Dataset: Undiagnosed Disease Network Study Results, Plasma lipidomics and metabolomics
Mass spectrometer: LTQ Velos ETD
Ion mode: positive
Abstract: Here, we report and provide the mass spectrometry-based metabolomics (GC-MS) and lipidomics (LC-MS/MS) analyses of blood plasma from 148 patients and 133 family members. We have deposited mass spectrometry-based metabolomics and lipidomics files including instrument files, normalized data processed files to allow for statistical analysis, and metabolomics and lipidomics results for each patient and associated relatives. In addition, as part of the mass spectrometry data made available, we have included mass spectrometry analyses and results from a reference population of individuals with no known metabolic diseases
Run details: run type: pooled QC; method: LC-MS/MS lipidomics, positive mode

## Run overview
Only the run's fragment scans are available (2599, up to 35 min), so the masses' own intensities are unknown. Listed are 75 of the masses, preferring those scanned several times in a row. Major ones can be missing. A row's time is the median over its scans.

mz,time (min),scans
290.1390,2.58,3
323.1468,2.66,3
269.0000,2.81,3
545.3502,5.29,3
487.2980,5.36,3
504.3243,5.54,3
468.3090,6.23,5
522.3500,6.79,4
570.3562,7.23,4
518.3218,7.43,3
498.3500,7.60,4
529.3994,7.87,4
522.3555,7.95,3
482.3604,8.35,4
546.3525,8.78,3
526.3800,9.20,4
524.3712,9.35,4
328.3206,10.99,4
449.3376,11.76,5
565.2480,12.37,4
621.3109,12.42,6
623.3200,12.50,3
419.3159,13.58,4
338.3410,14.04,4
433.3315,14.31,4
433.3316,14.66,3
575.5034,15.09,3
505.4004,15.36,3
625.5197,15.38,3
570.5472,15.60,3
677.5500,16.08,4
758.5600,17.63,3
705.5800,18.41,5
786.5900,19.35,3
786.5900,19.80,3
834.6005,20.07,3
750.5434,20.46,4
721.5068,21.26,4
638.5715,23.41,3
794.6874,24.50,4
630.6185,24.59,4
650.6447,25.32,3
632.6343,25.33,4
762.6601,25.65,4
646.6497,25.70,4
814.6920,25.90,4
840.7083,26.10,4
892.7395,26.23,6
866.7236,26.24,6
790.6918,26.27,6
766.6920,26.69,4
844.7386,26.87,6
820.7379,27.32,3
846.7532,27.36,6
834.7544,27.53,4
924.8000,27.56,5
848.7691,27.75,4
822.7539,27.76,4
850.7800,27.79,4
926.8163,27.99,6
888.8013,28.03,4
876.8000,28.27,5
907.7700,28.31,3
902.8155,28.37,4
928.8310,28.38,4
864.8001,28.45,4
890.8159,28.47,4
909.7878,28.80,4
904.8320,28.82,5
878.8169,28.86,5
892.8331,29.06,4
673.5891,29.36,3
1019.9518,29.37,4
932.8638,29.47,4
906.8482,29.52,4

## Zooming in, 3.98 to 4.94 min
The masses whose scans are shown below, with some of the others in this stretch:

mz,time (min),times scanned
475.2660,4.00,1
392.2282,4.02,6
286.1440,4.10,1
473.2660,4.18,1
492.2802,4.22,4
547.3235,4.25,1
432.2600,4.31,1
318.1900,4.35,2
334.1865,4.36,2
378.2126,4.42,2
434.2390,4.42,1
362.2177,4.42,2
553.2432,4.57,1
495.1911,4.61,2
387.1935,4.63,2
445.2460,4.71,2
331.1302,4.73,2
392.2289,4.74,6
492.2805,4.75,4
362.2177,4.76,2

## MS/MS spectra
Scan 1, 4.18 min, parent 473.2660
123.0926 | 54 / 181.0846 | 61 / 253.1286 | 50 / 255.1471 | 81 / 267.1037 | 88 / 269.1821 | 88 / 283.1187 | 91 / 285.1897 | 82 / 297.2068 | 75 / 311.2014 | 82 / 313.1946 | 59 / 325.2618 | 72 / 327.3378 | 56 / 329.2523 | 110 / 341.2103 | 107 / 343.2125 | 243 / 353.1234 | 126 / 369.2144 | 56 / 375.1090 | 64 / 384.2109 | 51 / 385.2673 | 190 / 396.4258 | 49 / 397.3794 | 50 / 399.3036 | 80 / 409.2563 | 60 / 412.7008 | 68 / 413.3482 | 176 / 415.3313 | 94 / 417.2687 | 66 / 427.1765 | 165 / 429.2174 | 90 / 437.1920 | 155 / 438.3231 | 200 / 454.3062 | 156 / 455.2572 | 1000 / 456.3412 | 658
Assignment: Best ion formula, uncertain: C27H33N6O2+.

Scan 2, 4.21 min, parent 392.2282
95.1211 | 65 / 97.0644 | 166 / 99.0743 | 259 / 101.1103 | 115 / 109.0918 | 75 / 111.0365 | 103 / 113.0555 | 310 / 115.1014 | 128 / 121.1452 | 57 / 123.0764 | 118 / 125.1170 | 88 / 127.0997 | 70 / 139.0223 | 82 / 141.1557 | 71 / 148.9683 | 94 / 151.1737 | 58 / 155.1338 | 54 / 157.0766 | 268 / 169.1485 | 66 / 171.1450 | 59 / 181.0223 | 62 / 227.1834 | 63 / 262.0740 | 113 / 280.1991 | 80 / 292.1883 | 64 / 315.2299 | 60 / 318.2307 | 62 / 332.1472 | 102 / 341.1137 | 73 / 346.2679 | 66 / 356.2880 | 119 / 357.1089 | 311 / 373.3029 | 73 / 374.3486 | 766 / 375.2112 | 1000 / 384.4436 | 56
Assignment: Best ion formula, uncertain: C18H34NO8+. This scan alone may not settle the call.

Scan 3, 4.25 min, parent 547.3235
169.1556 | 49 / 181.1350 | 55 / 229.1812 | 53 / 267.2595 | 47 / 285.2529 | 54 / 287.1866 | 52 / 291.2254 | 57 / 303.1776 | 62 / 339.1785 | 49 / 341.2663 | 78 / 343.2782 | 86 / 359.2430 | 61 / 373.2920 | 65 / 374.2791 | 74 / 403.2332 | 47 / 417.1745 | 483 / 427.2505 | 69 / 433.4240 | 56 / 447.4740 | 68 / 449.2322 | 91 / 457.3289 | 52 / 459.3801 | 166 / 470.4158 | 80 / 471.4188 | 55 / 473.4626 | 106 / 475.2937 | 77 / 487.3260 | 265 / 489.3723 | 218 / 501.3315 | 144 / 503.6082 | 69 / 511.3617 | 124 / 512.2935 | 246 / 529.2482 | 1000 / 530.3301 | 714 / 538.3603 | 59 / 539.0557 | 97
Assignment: Best ion formula, uncertain: C29H48NaO8+.

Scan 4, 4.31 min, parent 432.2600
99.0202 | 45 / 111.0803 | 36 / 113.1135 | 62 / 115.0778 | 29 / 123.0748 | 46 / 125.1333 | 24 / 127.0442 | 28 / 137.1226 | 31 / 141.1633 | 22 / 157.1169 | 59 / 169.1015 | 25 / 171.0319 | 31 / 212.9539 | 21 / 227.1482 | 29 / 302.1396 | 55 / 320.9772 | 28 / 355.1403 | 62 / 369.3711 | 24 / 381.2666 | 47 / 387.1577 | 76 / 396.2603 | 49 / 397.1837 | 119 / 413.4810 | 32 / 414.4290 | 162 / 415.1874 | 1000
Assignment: Best ion formula, uncertain: C21H38NO8+. This scan alone may not settle the call. Much of the strong signal is not assigned to this ion.

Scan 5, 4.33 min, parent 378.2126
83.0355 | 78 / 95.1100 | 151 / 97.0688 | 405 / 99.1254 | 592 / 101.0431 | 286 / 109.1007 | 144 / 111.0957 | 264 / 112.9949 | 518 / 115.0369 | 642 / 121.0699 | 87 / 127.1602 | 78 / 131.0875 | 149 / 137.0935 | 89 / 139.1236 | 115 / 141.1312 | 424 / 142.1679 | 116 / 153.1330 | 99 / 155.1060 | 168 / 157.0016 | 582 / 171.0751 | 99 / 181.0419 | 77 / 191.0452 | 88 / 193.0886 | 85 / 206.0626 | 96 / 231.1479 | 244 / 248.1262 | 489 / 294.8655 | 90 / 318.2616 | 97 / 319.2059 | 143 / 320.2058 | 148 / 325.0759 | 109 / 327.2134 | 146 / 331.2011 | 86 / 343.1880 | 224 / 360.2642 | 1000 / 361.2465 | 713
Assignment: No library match. Formula: undetermined. By mass alone: 139.1236 C8H15N2+, 109.1007 C8H13+.

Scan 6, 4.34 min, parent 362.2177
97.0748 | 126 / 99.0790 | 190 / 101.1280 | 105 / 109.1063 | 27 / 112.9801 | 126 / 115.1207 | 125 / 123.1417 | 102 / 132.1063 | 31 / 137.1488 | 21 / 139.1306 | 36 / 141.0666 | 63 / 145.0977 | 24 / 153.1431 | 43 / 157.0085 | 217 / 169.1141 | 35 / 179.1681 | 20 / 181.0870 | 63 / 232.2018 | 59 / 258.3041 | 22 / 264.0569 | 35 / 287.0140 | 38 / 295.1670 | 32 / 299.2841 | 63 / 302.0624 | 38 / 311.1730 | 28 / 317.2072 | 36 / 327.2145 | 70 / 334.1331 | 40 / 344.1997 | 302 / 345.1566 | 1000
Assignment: Composition C17H32NO7+; not identified further. This scan alone may not settle the call. Much of the strong signal is not assigned to this ion.

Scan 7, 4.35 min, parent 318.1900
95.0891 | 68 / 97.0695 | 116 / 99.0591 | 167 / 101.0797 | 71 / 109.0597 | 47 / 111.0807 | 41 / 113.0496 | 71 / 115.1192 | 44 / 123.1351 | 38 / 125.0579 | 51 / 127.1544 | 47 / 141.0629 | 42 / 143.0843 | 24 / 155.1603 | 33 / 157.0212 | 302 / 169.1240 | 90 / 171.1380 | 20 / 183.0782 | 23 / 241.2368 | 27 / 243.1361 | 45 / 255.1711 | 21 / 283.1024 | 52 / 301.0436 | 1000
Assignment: Composition C15H28NO6+; not identified further. This scan alone may not settle the call. Much of the strong signal is not assigned to this ion.

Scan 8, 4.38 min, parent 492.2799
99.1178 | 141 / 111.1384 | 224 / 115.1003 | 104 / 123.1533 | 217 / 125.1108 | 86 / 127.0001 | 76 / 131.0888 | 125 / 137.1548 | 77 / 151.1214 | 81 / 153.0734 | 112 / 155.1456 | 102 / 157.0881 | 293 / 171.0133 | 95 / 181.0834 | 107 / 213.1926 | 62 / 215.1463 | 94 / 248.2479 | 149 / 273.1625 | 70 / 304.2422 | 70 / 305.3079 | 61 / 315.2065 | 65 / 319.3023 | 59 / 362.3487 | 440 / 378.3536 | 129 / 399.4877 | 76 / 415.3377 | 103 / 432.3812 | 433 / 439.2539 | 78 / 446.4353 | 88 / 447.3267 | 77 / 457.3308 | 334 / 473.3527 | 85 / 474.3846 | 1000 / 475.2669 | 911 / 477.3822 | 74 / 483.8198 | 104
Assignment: Composition C23H42NO10+; not identified further. This scan alone may not settle the call. Much of the strong signal is not assigned to this ion.

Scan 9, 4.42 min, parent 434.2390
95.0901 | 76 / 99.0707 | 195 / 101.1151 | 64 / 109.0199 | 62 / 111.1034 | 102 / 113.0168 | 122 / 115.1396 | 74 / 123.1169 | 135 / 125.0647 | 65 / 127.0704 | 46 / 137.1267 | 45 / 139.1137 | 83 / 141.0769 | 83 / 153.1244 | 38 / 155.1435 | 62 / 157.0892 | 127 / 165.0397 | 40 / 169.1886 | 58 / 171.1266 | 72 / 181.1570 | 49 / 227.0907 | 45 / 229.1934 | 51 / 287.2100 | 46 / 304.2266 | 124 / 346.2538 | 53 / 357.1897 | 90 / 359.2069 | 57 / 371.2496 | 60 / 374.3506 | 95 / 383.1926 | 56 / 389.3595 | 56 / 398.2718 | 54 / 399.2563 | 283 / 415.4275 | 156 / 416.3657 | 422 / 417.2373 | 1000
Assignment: Best ion formula, uncertain: C20H36NO9+. This scan alone may not settle the call. (p = 0.67).
Peak formulas, by exact mass:
- m/z 417.2373 C20H35NO8+•
- m/z 359.2069 C18H31O7+ (loss of C2H5NO2)
- m/z 357.1897 C18H29O7+ (loss of C2H7NO2)
- m/z 304.2266 C19H30NO2+
- m/z 227.0907 C11H15O5+
- m/z 165.0397 C5H9O6+
- m/z 157.0892 C11H11N+•
- m/z 155.1435 C10H19O+
- m/z 123.1169 C9H15+

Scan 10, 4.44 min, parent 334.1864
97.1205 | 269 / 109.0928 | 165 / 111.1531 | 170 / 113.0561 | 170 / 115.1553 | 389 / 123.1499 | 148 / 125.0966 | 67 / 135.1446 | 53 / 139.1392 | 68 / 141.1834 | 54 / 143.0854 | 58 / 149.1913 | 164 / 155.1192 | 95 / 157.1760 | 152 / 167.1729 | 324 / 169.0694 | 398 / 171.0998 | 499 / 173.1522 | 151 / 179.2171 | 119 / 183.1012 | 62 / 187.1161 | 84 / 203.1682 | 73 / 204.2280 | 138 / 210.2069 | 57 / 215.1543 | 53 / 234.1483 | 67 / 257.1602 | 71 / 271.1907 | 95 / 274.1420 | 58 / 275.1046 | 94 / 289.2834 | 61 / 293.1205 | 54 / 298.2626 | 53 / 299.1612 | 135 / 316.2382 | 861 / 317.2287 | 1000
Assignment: Composition C15H28NO7+; not identified further. This scan alone may not settle the call. Much of the strong signal is not assigned to this ion.

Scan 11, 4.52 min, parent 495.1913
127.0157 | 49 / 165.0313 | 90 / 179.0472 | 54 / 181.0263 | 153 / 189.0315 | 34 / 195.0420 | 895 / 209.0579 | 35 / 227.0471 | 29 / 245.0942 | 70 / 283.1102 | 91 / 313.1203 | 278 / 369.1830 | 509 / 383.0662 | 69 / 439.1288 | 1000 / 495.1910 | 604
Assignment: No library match. Tentative formulas, best first: C21H37O9P2+ 0.68. Top candidate: [M+H]+ of C21H36O9P2. Under C21H37O9P2+: assigned ions: 439.1288 C17H29O9P2+, 383.0662 C13H21O9P2+, 369.1830 C19H30O5P+, 313.1203 C15H22O5P+, 283.1102 C14H20O4P+, 245.0942 C11H18O4P+, 195.0420 C6H12O5P+, 181.0263 C5H10O5P+, 179.0472 C6H12O4P+, 165.0313 C5H10O4P+, 127.0157 C2H8O4P+. Losses from the precursor: C4H8 to 439.1288.

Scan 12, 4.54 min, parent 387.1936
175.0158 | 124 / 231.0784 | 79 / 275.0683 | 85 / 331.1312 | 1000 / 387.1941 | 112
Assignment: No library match. Tentative formulas, best first: C19H32O6P+ 0.38. Losses from the precursor: C4H8 to 331.1312.

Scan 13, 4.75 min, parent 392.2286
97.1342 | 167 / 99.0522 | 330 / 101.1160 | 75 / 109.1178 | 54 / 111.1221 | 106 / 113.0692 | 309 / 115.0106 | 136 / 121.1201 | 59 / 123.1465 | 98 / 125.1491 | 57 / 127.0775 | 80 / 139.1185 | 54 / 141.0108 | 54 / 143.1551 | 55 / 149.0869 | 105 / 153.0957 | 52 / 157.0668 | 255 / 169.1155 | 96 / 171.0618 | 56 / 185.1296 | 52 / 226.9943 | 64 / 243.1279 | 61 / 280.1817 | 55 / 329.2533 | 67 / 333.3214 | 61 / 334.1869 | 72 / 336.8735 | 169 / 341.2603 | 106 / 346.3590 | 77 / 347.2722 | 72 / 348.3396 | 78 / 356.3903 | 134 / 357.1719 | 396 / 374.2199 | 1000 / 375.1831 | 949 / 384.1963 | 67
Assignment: Best ion formula, uncertain: C18H34NO8+. This scan alone may not settle the call.

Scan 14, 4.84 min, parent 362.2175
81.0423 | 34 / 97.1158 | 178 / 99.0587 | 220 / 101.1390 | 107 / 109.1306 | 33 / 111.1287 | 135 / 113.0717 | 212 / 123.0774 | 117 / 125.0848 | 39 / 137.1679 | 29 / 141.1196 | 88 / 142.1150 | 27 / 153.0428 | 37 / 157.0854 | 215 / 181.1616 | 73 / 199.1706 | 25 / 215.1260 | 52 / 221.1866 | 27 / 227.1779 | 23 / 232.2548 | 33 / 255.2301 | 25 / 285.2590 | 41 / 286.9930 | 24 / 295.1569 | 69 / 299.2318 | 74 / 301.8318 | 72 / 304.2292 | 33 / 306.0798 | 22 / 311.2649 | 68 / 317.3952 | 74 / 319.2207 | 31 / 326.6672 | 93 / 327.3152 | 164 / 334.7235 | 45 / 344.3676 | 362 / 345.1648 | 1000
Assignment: Composition C17H32NO7+; not identified further. This scan alone may not settle the call. Much of the strong signal is not assigned to this ion.

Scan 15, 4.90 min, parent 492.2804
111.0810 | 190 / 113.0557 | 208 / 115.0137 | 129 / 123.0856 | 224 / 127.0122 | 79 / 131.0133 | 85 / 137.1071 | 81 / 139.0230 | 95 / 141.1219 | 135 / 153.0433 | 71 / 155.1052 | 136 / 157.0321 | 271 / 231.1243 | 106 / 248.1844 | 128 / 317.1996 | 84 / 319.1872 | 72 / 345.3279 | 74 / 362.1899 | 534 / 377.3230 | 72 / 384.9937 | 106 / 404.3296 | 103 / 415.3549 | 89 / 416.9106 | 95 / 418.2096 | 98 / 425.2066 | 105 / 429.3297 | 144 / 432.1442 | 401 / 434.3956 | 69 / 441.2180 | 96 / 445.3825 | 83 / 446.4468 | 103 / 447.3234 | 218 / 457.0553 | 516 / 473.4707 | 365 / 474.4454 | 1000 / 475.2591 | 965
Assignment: Composition C23H42NO10+; not identified further. This scan alone may not settle the call.

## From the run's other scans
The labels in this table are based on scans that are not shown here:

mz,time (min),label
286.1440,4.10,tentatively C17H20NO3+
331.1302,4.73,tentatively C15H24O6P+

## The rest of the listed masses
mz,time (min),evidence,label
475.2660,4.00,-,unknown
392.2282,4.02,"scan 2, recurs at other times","tentatively C18H34NO8+ (perhaps background, or a peak's tail)"
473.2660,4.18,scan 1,tentatively C27H33N6O2+
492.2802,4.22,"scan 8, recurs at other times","probably C23H42NO10+ (the spectrum may be mixed) (perhaps background, or a peak's tail)"
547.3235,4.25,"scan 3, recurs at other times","tentatively C29H48NaO8+ (perhaps background, or a peak's tail)"
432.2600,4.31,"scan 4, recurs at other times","tentatively C21H38NO8+ (the spectrum may be mixed) (perhaps background, or a peak's tail)"
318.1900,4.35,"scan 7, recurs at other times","probably C15H28NO6+ (the spectrum may be mixed) (perhaps background, or a peak's tail)"
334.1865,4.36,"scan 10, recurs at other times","probably C15H28NO7+ (the spectrum may be mixed) (perhaps background, or a peak's tail)"
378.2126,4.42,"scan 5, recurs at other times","unknown (perhaps background, or a peak's tail)"
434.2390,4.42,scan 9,tentatively C20H36NO9+
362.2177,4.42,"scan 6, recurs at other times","probably C17H32NO7+ (the spectrum may be mixed) (perhaps background, or a peak's tail)"
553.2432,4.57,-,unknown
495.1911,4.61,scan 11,unknown
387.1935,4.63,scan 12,unknown
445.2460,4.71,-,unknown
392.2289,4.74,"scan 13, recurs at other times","tentatively C18H34NO8+ (perhaps background, or a peak's tail)"
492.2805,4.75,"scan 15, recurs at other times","probably C23H42NO10+ (perhaps background, or a peak's tail)"
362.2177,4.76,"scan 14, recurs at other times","probably C17H32NO7+ (the spectrum may be mixed) (perhaps background, or a peak's tail)"